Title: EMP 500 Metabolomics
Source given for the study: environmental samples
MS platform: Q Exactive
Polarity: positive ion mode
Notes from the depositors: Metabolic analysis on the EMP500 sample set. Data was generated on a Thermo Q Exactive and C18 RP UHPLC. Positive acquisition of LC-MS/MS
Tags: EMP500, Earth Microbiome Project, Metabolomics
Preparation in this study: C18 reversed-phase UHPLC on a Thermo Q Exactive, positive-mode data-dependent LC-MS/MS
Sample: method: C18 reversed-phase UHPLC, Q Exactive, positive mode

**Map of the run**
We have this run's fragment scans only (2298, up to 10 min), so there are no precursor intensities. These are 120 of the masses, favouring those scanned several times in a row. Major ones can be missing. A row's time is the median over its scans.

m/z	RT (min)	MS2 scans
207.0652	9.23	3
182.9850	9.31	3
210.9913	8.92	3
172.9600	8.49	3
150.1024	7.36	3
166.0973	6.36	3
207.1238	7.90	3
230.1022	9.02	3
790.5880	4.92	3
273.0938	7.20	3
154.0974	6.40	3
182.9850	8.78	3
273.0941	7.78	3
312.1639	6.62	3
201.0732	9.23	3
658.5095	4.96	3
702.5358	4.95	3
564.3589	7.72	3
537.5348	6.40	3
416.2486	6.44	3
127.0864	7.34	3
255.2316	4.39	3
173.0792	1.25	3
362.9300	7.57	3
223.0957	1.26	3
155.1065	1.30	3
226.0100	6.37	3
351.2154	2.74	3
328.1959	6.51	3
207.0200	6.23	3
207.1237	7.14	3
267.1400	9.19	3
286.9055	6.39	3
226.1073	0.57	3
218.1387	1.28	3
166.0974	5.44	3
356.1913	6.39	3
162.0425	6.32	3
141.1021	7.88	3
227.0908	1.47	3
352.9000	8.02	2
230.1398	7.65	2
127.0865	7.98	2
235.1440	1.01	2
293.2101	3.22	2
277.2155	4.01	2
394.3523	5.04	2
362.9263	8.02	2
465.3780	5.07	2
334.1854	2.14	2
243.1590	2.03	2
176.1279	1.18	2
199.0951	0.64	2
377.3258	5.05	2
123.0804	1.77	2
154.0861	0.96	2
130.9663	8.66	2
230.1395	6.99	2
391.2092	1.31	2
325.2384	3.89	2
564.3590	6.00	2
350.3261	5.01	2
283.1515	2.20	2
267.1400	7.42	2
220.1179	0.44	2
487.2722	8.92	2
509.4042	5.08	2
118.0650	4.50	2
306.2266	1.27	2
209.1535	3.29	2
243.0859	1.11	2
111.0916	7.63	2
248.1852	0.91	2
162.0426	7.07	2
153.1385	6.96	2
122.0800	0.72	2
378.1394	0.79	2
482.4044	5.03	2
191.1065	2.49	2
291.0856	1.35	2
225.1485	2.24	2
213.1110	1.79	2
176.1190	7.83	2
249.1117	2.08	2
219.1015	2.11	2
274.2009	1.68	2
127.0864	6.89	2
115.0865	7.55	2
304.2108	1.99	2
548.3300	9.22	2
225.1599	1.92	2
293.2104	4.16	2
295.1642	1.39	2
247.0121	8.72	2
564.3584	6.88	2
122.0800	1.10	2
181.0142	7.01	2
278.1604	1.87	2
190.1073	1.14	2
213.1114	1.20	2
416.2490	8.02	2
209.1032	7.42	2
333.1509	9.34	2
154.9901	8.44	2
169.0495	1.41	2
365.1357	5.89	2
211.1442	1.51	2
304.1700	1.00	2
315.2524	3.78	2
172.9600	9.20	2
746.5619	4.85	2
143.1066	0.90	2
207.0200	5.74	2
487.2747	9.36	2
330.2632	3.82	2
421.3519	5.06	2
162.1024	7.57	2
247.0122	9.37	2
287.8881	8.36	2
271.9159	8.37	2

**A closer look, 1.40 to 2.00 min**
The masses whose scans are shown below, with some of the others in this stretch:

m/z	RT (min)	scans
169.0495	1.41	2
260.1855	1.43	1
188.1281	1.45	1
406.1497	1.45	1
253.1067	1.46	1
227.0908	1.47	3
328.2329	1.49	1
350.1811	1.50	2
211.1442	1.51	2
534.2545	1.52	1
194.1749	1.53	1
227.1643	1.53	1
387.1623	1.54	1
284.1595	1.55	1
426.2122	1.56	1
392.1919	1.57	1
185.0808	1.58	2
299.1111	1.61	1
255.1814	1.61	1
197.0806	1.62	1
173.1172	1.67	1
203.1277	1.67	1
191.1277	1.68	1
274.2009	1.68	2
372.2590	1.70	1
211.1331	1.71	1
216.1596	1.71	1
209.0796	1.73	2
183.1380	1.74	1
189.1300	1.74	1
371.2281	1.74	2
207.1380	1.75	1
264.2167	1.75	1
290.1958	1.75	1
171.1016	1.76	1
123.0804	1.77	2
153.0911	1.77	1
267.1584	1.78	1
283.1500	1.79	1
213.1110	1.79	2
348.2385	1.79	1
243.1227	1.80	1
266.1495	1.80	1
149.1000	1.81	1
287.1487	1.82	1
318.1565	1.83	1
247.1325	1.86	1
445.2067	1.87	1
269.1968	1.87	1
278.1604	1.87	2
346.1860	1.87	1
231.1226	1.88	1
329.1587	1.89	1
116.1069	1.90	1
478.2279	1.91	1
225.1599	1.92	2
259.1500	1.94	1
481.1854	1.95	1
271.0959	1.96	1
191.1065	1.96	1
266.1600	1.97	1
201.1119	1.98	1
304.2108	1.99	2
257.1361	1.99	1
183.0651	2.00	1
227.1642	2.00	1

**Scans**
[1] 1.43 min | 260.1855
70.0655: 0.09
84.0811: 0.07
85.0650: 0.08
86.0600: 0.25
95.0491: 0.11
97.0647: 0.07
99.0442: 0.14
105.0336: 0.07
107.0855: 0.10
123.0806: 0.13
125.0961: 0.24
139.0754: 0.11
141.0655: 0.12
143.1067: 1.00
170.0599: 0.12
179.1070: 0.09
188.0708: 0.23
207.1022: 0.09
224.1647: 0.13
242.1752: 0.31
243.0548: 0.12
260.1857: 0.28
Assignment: Composition C13H26NO4+; not identified further. (p = 0.99).
Fragment ions:
- 85.0650 C5H9O+ loss of C8H17NO3
- 95.0491 C6H7O+
- 97.0647 C6H9O+ loss of C7H17NO3
- 99.0442 C5H7O2+ loss of C8H19NO2
- 105.0336 C7H5O+
- 107.0855 C8H11+
- 123.0806 C8H11O+
- 125.0961 C8H13O+ loss of C5H13NO3
- 139.0754 C8H11O2+
- 143.1067 C8H15O2+ loss of C5H11NO2
- 179.1070 C11H15O2+
- 224.1647 C13H22NO2+ loss of 2 H2O
- 242.1752 C13H24NO3+ loss of H2O
- 260.1857 C13H26NO4+ (precursor)

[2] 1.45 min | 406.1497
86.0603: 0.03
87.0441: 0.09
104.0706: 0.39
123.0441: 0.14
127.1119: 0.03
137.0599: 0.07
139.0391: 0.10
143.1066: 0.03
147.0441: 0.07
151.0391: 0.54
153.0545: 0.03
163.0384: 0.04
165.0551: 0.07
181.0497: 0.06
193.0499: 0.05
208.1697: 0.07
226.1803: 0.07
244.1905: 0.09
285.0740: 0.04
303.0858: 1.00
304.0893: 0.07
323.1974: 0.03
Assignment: C20H24NO8+; most likely C20H23NO8 as [M+H]+. No structure assigned. (p = 0.94). Likely class: Flavonoids.
Candidates for C20H23NO8 [M+H]+, with the chance of each:
- O=C(O)CCCNCc1c(O)cc(O)c2c1OC(c1ccc(O)c(O)c1)C(O)C2 (in silico): 0.20
- something else: 0.80
Fragment ions:
- 87.0441 C4H7O2+
- 104.0706 C4H10NO2+
- 123.0441 C7H7O2+
- 137.0599 C8H9O2+
- 139.0391 C7H7O3+
- 147.0441 C9H7O2+
- 151.0391 C8H7O3+
- 165.0551 C9H9O3+
- 181.0497 C9H9O4+
- 193.0499 C10H9O4+
- 303.0858 C16H15O6+ loss of C4H9NO2

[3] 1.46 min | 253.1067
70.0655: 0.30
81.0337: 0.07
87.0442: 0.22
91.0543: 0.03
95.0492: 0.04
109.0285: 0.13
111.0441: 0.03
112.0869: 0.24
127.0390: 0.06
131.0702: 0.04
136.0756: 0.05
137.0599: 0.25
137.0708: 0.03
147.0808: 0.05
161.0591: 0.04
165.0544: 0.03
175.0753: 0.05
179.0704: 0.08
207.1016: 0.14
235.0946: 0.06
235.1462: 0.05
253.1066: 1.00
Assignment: Tentative formulas, best first: C7H18N4O4P+ 0.12. Mass differences fit CH2O2 to 207.1016, C2H8NO4P to 112.0869, C6H10O5 to 91.0543. Small ions: 136.0756 C8H10NO+, 131.0702 C6H11O3+, 127.0390 C6H7O3+, 112.0869 C5H10N3+, 111.0441 C6H7O2+, 109.0285 C6H5O2+, 95.0492 C6H7O+, 91.0543 C7H7+, 87.0442 C4H7O2+, 81.0337 C5H5O+, 70.0655 C4H8N+. Often a marker: 136.0756 (tyrosine immonium), 70.0655 (proline immonium); isomers are possible.

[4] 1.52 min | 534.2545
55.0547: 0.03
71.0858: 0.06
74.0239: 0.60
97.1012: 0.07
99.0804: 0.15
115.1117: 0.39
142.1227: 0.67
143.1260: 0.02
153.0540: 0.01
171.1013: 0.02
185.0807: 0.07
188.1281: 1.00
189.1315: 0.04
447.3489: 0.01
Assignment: Tentative formulas, best first: C24H40NO12+ 0.88. If C24H40NO12+: fragment formulas: 188.1281 C9H18NO3+, 185.0807 C9H13O4+, 115.1117 C7H15O+, 99.0804 C6H11O+, 97.1012 C7H13+, 71.0858 C5H11+.

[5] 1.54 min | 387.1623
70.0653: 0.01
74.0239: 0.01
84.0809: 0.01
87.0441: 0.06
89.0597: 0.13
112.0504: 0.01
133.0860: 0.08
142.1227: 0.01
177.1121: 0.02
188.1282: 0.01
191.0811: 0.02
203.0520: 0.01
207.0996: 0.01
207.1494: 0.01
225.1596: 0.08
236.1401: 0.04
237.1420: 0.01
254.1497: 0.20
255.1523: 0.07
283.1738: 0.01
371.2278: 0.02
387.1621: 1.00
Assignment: Tentative formulas, best first: C14H23N6O7+ 0.15. Small ions: 142.1227 C8H16NO+, 133.0860 C6H13O3+, 112.0504 C4H6N3O+, 89.0597 C4H9O2+, 87.0441 C4H7O2+, 84.0809 C5H10N+, 70.0653 C4H8N+. Often a marker: 133.0860 (polyethylene glycol unit), 89.0597 (polyethylene glycol unit); isomers are possible.

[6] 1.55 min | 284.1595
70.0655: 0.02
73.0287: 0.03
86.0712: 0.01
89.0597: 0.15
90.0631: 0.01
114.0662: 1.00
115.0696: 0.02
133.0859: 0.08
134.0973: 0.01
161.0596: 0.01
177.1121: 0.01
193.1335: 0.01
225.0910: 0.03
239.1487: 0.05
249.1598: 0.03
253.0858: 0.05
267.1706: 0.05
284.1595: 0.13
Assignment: Tentative formulas, best first: C13H22N3O4+ 0.36. Small ions: 133.0859 C6H13O3+, 114.0662 C4H8N3O+, 89.0597 C4H9O2+. Often a marker: 89.0597 (polyethylene glycol unit); isomers are possible.

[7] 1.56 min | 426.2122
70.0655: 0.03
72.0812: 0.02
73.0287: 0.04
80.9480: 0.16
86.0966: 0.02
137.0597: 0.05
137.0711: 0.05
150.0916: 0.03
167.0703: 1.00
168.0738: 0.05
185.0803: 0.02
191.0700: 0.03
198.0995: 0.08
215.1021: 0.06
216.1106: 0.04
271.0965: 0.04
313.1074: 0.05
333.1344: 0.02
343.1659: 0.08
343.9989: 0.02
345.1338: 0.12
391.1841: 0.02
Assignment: C21H32NO8+; most likely C21H28O8 as [M+NH4]+. No structure assigned. This scan alone may not settle the call. (p = 0.91).
Fragment ions:
- 137.0597 C8H9O2+
- 167.0703 C9H11O3+
- 313.1074 C18H17O5+
- 345.1338 C19H21O6+

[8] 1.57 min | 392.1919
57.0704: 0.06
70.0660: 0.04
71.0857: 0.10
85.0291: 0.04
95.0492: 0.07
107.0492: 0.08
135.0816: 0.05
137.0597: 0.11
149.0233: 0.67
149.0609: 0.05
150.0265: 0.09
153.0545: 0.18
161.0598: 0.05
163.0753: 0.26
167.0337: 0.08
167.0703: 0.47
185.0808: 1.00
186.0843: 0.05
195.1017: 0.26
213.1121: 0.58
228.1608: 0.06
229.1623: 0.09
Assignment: Tentatively Dihydrosyringin, COc1cc(CCCO)cc(OC)c1OC1OC(CO)C(O)C(O)C1O or a related isomer (C17H26O9, [M+NH4]+). (p = 0.51).
Candidates for C17H26O9 [M+NH4]+, with the chance of each:
- Dihydrosyringin, COc1cc(CCCO)cc(OC)c1OC1OC(CO)C(O)C(O)C1O: 0.33
- something else: 0.67
Fragment ions:
- 57.0704 C4H9+
- 71.0857 C5H11+
- 85.0291 C4H5O2+
- 95.0492 C6H7O+
- 107.0492 C7H7O+
- 137.0597 C8H9O2+
- 149.0233 C8H5O3+
- 153.0545 C8H9O3+
- 161.0598 C10H9O2+
- 163.0753 C10H11O2+
- 167.0337 C8H7O4+
- 167.0703 C9H11O3+
- 185.0808 C9H13O4+
- 195.1017 C11H15O3+ loss of C6H15NO6
- 213.1121 C11H17O4+ loss of C6H13NO5

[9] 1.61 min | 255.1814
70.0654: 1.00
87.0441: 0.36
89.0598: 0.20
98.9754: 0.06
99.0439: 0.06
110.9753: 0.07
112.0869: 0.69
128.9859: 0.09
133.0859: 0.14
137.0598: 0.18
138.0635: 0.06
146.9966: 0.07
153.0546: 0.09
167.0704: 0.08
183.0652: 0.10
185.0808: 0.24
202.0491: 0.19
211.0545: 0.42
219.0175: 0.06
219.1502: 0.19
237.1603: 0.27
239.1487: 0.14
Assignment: Best ion formula, uncertain: C12H23N4O2+. Another ion of the same compound would help confirm this. (p = 0.84).
Fragment ions:
- 70.0654 C4H8N+ loss of C8H15N3O2
- 87.0441 C4H7O2+ loss of C8H16N4
- 99.0439 C5H7O2+ loss of C7H16N4
- 112.0869 C5H10N3+ loss of C7H13NO2
- 137.0598 C8H9O2+ loss of C4H14N4

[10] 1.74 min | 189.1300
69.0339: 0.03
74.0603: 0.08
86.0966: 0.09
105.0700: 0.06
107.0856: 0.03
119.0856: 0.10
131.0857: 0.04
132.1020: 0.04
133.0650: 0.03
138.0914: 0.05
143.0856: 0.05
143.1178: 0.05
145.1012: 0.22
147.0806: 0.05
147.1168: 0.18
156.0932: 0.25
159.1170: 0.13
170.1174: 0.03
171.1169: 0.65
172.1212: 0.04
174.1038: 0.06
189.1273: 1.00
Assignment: Not annotated.

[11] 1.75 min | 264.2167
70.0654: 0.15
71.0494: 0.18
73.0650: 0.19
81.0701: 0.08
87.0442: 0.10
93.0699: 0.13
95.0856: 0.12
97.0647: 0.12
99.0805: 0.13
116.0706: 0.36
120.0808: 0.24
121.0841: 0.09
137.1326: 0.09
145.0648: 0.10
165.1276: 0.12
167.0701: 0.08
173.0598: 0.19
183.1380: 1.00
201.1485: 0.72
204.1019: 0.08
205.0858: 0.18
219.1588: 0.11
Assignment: Best ion formula, uncertain: C13H30NO4+. (p = 0.81).
Fragment ions:
- 71.0494 C4H7O+
- 73.0650 C4H9O+ loss of C9H21NO3
- 81.0701 C6H9+
- 87.0442 C4H7O2+
- 93.0699 C7H9+
- 95.0856 C7H11+
- 97.0647 C6H9O+
- 99.0805 C6H11O+
- 137.1326 C10H17+
- 165.1276 C11H17O+
- 183.1380 C11H19O2+
- 201.1485 C11H21O3+
- 219.1588 C11H23O4+ loss of C2H7N

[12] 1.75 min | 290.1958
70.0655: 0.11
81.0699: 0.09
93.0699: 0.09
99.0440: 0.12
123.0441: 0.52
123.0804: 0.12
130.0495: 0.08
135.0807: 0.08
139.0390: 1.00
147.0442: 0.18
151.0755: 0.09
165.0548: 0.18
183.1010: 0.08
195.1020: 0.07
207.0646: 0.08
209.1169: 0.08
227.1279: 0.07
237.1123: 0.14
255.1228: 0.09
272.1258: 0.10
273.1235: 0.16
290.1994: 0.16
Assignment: C14H28NO5+; most likely C14H24O5 as [M+NH4]+. No structure assigned. This scan alone may not settle the call. (p = 0.93).
Fragment ions:
- 81.0699 C6H9+
- 93.0699 C7H9+
- 99.0440 C5H7O2+ loss of C9H21NO3
- 123.0441 C7H7O2+
- 123.0804 C8H11O+
- 135.0807 C9H11O+
- 139.0390 C7H7O3+
- 147.0442 C9H7O2+
- 151.0755 C9H11O2+
- 195.1020 C11H15O3+
- 209.1169 C12H17O3+
- 227.1279 C12H19O4+
- 290.1994 C14H28NO5+ (precursor)

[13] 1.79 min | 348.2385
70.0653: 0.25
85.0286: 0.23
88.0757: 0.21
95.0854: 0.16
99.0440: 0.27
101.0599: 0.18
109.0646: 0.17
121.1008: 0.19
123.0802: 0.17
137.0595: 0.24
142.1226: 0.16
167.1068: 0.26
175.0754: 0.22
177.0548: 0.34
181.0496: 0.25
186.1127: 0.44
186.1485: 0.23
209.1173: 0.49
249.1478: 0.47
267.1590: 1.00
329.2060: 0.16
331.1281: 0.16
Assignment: Best ion formula, uncertain: C17H34NO6+. This scan alone may not settle the call. (p = 0.63).
Fragment ions:
- 70.0653 C4H8N+
- 85.0286 C4H5O2+
- 88.0757 C4H10NO+
- 95.0854 C7H11+
- 99.0440 C5H7O2+
- 101.0599 C5H9O2+
- 109.0646 C7H9O+
- 121.1008 C9H13+
- 123.0802 C8H11O+
- 137.0595 C8H9O2+
- 142.1226 C8H16NO+
- 167.1068 C10H15O2+
- 175.0754 C11H11O2+
- 177.0548 C10H9O3+
- 181.0496 C9H9O4+
- 186.1127 C9H16NO3+ loss of C8H18O3
- 186.1485 C10H20NO2+ loss of C7H14O4
- 249.1478 C15H21O3+
- 267.1590 C15H23O4+

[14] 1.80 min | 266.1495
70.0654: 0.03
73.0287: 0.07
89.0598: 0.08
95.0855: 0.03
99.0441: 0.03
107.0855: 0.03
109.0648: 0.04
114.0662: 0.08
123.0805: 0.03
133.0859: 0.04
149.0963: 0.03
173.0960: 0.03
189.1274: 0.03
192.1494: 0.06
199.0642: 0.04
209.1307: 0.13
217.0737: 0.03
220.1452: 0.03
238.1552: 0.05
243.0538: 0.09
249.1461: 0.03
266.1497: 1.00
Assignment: Mass differences fit CO to 238.1552, CH2O2 to 220.1452, C2H2O3 to 192.1494. Small ions: 149.0963 C10H13O+, 133.0859 C6H13O3+, 123.0805 C8H11O+, 109.0648 C7H9O+, 107.0855 C8H11+, 99.0441 C5H7O2+, 95.0855 C7H11+, 89.0598 C4H9O2+, 73.0287 C3H5O2+, 70.0654 C4H8N+. Often a marker: 133.0859 (polyethylene glycol unit), 89.0598 (polyethylene glycol unit), 70.0654 (proline immonium); isomers are possible.

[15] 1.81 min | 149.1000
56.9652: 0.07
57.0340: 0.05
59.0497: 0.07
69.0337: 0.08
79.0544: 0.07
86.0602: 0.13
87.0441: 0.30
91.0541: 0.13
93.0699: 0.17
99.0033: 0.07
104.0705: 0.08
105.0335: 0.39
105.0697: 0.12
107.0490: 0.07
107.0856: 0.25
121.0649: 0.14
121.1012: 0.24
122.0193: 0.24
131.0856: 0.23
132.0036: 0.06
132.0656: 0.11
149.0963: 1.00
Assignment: Small ions: 59.0497 C3H7O+.

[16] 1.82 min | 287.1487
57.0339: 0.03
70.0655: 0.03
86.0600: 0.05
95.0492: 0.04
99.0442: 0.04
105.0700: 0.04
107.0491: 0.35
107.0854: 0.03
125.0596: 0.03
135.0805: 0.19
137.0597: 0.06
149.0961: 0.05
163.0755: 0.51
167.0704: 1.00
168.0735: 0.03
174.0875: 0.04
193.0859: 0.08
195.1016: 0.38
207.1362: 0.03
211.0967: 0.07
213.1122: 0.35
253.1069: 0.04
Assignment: C14H23O6+; most likely C14H22O6 as [M+H]+. No structure assigned. (p = 0.86).
Candidates for C14H22O6 [M+H]+, with the chance of each:
- COc1cc(CCCO)cc(OC)c1OC(CO)CO: 0.14
- something else: 0.86
Fragment ions:
- 107.0491 C7H7O+ loss of C7H16O5
- 135.0805 C9H11O+ loss of C5H12O5
- 137.0597 C8H9O2+ loss of C6H14O4
- 149.0961 C10H13O+ loss of C4H10O5
- 167.0704 C9H11O3+ loss of C5H12O3
- 193.0859 C11H13O3+
- 195.1016 C11H15O3+ loss of C3H8O3
- 211.0967 C11H15O4+ loss of C3H8O2
- 213.1122 C11H17O4+ loss of C3H6O2

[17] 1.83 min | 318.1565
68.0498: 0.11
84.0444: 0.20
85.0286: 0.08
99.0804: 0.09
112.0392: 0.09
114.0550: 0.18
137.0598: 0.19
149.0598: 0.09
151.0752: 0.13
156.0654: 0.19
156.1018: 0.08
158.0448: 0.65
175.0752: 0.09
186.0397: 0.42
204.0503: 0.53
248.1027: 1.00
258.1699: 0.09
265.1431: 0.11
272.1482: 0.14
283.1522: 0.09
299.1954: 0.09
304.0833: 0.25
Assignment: Small ions: 156.1018 C8H14NO2+, 114.0550 C5H8NO2+, 112.0392 C5H6NO2+, 99.0804 C6H11O+, 85.0286 C4H5O2+, 84.0444 C4H6NO+, 68.0498 C4H6N+. Often a marker: 84.0444 (glutamate or glutamine fragment); isomers are possible.

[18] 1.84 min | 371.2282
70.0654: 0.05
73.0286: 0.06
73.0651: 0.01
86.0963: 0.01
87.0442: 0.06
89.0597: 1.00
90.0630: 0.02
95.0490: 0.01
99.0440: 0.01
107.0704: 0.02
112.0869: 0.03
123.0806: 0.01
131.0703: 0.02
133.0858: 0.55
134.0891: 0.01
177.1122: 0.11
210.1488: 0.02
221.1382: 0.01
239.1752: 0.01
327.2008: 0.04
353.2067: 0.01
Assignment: [M+H]+ of C16H34O9, probably Octaethylene glycol, OCCOCCOCCOCCOCCOCCOCCOCCO. (p = 0.73). Likely class: Organooxygen compounds.
Candidates for C16H34O9 [M+H]+, with the chance of each:
- Octaethylene glycol, OCCOCCOCCOCCOCCOCCOCCOCCO: 0.73
- something else: 0.27
Fragment ions:
- 73.0286 C3H5O2+
- 87.0442 C4H7O2+
- 89.0597 C4H9O2+ (piece *CCOCCO)
- 133.0858 C6H13O3+ (piece *CCOCCOCCO)
- 177.1122 C8H17O4+ (piece *CCOCCOCCOCCO)
- 327.2008 C14H31O8+ loss of C2H4O

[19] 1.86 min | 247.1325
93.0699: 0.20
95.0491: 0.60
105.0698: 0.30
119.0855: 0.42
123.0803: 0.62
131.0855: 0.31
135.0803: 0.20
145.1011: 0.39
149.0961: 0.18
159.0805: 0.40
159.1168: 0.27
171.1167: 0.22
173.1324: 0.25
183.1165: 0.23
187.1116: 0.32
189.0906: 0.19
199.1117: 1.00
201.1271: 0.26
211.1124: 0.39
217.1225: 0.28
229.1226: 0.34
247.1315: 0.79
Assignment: Composition C15H19O3+; not identified further. (p = 1.00).
Fragment ions:
- 93.0699 C7H9+ loss of C8H10O3
- 95.0491 C6H7O+ loss of C9H12O2
- 105.0698 C8H9+ loss of C7H10O3
- 119.0855 C9H11+ loss of C6H8O3
- 123.0803 C8H11O+ loss of C7H8O2
- 131.0855 C10H11+ loss of C5H8O3
- 135.0803 C9H11O+ loss of C6H8O2
- 145.1011 C11H13+ loss of C4H6O3
- 149.0961 C10H13O+ loss of C5H6O2
- 159.0805 C11H11O+ loss of C4H8O2
- 159.1168 C12H15+ loss of C3H4O3
- 171.1167 C13H15+ loss of C2H4O3
- 173.1324 C13H17+ loss of C2H2O3
- 183.1165 C14H15+ loss of CH2O2 + H2O
- 187.1116 C13H15O+ loss of C2H4O2
- 189.0906 C12H13O2+ loss of C3H6O
- 199.1117 C14H15O+ loss of CH4O2
- 201.1271 C14H17O+ loss of CH2O2
- 211.1124 C15H15O+ loss of 2 H2O
- 217.1225 C14H17O2+ loss of CH2O
- 229.1226 C15H17O2+ loss of H2O
- 247.1315 C15H19O3+ (precursor)

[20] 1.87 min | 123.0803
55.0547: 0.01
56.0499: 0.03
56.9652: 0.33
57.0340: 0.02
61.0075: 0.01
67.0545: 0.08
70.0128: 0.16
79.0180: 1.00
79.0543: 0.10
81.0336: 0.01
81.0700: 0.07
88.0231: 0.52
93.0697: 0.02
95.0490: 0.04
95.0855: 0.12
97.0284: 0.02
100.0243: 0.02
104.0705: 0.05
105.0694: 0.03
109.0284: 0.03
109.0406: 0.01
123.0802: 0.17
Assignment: C8H11O+; most likely C8H10O as [M+H]+. No structure assigned. (p = 0.97).
Fragment ions:
- 67.0545 C5H7+ loss of C3H4O
- 79.0180 C5H3O+ loss of C3H8
- 79.0543 C6H7+ loss of C2H4O
- 81.0700 C6H9+ loss of C2H2O
- 95.0490 C6H7O+ loss of C2H4
- 95.0855 C7H11+ loss of CO
- 123.0802 C8H11O+ (precursor)

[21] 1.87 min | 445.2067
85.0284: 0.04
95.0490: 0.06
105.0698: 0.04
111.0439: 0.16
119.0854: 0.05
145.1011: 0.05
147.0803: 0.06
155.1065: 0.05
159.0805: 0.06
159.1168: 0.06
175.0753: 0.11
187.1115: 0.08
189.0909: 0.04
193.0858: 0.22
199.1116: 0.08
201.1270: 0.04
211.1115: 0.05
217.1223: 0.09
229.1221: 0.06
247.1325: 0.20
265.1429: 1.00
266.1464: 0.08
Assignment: C21H32O10, [M+H]+, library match (level 2). SMILES CC(C=CC1(O)C2(C)COC1(C)CC(OC1OC(CO)C(O)C(O)C1O)C2)=CC(=O)O No standard was run, so an isomer is possible. Compound class: Lipids and lipid-like molecules / Prenol lipids.
Fragment ions:
- 85.0284 C4H5O2+
- 95.0490 C6H7O+
- 105.0698 C8H9+
- 111.0439 C6H7O2+
- 119.0854 C9H11+
- 145.1011 C11H13+
- 147.0803 C10H11O+
- 159.0805 C11H11O+
- 159.1168 C12H15+
- 175.0753 C11H11O2+
- 187.1115 C13H15O+
- 189.0909 C12H13O2+
- 193.0858 C11H13O3+
- 199.1116 C14H15O+
- 201.1270 C14H17O+
- 211.1115 C15H15O+
- 217.1223 C14H17O2+
- 229.1221 C15H17O2+
- 247.1325 C15H19O3+ loss of C6H14O7
- 265.1429 C15H21O4+ loss of C6H12O6

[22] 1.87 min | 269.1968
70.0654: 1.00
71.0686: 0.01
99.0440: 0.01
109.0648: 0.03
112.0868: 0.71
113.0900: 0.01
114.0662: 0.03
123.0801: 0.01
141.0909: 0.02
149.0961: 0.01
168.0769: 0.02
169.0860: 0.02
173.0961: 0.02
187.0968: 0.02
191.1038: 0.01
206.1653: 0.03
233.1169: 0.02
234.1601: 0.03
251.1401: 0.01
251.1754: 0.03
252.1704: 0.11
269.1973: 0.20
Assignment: Best ion formula, uncertain: C13H25N4O2+. (p = 0.71).
Fragment ions:
- 70.0654 C4H8N+ loss of C9H17N3O2
- 112.0868 C5H10N3+ loss of C8H15NO2
- 252.1704 C13H22N3O2+ loss of NH3
- 269.1973 C13H25N4O2+ (precursor)

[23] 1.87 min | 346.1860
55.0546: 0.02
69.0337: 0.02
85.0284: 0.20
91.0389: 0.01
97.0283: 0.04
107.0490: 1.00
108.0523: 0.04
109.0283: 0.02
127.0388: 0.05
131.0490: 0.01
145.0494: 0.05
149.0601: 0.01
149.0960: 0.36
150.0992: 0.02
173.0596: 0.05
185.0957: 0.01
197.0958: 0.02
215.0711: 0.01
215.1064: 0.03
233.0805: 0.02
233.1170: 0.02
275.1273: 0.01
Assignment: [M+NH4]+ of C16H24O7; probably Rhododendrin, CC(CCc1ccc(O)cc1)OC1OC(CO)C(O)C(O)C1O or a near isomer. (p = 0.70). Likely class: Fatty Acyls.
Fragment ions:
- 85.0284 C4H5O2+
- 97.0283 C5H5O2+
- 107.0490 C7H7O+
- 127.0388 C6H7O3+
- 145.0494 C6H9O4+
- 149.0960 C10H13O+ loss of C6H15NO6
- 173.0596 C11H9O2+

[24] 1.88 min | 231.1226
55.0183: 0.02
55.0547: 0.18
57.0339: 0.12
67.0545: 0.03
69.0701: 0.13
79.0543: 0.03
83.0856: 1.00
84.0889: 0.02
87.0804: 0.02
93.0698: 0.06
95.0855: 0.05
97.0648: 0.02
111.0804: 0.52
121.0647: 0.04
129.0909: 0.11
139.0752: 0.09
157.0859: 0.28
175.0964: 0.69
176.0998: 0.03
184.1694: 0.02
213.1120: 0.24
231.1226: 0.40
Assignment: Composition C11H19O5+; not identified further. (p = 0.99).
Candidates for C11H18O5 [M+H]+, with the chance of each:
- 8-(oxiran-2-ylmethoxy)-8-oxooctanoic acid, O=C(O)CCCCCCC(=O)OCC1CO1: 0.24
- O=C1CCCCCCC(=O)OC(CO)CO1 (in silico): 0.03
- something else: 0.73
Fragment ions:
- 55.0547 C4H7+ loss of C7H12O5
- 57.0339 C3H5O+ loss of C8H14O4
- 69.0701 C5H9+ loss of C6H10O5
- 83.0856 C6H11+ loss of C5H8O5
- 93.0698 C7H9+ loss of C4H10O5
- 95.0855 C7H11+ loss of C4H8O5
- 111.0804 C7H11O+ loss of C4H8O4
- 121.0647 C8H9O+
- 129.0909 C7H13O2+ loss of C4H6O3
- 139.0752 C8H11O2+ loss of C3H8O3
- 157.0859 C8H13O3+ loss of C3H6O2
- 175.0964 C8H15O4+ loss of C3H4O
- 213.1120 C11H17O4+ loss of H2O
- 231.1226 C11H19O5+ (precursor)

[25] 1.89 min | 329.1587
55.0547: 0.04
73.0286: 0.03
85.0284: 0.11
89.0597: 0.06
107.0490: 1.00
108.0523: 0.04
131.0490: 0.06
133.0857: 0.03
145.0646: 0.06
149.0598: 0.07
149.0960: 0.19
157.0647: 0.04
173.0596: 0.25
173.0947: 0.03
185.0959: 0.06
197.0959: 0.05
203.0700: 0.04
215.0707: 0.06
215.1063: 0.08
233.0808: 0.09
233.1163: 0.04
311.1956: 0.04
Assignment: Elutes with scan 23, and the two masses fit one molecule, C16H24O7, as [M+NH4]+ there and [M+H]+ here. That would make the ion C16H25O7+.
Candidates for C16H24O7 [M+H]+, with the chance of each:
- Rhododendrin, CC(CCc1ccc(O)cc1)OC1OC(CO)C(O)C(O)C1O: 0.47
- CC(O)CCc1ccc(OC2OC(CO)C(O)C(O)C2O)cc1: 0.10
- something else: 0.43
Fragment ions:
- 85.0284 C4H5O2+
- 89.0597 C4H9O2+
- 107.0490 C7H7O+
- 131.0490 C9H7O+
- 145.0646 C10H9O+
- 149.0598 C9H9O2+ loss of C7H16O5
- 149.0960 C10H13O+ loss of C6H12O6
- 173.0596 C11H9O2+
- 185.0959 C13H13O+
- 197.0959 C14H13O+
- 215.0707 C13H11O3+
- 215.1063 C14H15O2+
- 233.0808 C13H13O4+

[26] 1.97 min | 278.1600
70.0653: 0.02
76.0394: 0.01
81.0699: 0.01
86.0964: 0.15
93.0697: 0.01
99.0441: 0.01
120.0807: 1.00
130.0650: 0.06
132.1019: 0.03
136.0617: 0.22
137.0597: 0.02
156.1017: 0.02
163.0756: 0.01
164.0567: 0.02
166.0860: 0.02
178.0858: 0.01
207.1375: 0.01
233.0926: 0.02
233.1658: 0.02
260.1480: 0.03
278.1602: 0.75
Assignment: Composition C12H24NO6+; not identified further. This scan alone may not settle the call. (p = 0.93)

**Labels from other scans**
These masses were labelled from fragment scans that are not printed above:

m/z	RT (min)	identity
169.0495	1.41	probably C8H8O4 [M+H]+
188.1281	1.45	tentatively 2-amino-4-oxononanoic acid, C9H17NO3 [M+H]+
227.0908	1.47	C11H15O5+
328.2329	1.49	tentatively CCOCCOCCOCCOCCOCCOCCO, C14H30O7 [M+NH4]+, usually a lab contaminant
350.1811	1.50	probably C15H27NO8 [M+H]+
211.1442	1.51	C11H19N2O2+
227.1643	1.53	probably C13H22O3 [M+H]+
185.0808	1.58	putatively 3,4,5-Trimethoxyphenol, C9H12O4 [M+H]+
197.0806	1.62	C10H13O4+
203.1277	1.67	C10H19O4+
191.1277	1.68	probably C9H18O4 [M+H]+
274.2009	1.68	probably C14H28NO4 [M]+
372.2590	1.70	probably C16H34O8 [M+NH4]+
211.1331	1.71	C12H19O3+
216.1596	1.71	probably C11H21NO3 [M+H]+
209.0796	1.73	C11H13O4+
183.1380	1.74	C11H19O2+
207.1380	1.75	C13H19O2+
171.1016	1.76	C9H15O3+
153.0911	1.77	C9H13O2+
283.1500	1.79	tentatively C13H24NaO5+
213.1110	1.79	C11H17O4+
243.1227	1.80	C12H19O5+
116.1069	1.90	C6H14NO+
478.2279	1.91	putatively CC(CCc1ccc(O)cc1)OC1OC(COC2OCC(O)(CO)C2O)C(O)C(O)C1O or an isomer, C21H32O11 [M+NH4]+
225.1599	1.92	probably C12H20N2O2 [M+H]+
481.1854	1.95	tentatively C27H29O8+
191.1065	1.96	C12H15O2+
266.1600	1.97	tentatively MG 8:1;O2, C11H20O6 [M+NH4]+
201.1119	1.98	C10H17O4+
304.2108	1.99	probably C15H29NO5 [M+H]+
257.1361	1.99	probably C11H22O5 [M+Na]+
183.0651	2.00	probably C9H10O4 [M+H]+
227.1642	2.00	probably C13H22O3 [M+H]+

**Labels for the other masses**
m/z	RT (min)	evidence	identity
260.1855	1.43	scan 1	C13H26NO4+
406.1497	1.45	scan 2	probably C20H23NO8 [M+H]+
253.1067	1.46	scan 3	not assigned
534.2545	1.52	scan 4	not assigned
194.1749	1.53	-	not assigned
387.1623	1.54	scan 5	not assigned
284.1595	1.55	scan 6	not assigned
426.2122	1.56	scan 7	probably C21H28O8 [M+NH4]+
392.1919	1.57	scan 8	tentatively Dihydrosyringin or an isomer, C17H26O9 [M+NH4]+
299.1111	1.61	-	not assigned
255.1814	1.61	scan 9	tentatively C12H23N4O2+
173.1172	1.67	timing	probably [M+H-H2O]+ of the molecule that gives 191.1277 (C9H18O4)
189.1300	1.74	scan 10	not assigned
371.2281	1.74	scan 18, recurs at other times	likely Octaethylene glycol, C16H34O9 [M+H]+, usually a lab contaminant (perhaps background, or a peak's tail)
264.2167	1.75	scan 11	tentatively C13H30NO4+
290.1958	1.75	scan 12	probably C14H24O5 [M+NH4]+
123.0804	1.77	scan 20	probably C8H10O [M+H]+
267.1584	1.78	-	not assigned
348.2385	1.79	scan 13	tentatively C17H34NO6+
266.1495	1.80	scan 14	not assigned
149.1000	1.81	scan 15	not assigned
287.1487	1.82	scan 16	probably C14H22O6 [M+H]+
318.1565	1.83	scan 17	not assigned
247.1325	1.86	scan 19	C15H19O3+
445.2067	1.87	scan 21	putatively CC(C=CC1(O)C2(C)COC1(C)CC(OC1OC(CO)C(O)C(O)C1O)C2)=CC(=O)O or an isomer, C21H32O10 [M+H]+
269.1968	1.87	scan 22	tentatively C13H25N4O2+
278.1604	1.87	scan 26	probably C12H24NO6+
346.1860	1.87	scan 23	likely Rhododendrin or an isomer, C16H24O7 [M+NH4]+
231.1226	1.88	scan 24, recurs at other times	C11H19O5+ (perhaps background, or a peak's tail)
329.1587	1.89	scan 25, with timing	probably [M+H]+ of the molecule that gives 346.1860 (likely Rhododendrin or an isomer)
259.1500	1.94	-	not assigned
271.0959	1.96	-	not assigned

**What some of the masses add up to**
- At 1.68 min, 2 masses probably come from one molecule, C9H18O4: 191.1277 [M+H]+ and 173.1172 [M+H-H2O]+.
- At 1.87 min, 2 masses probably come from one molecule, likely Rhododendrin or an isomer (C16H24O7): 346.1860 [M+NH4]+ and 329.1587 [M+H]+.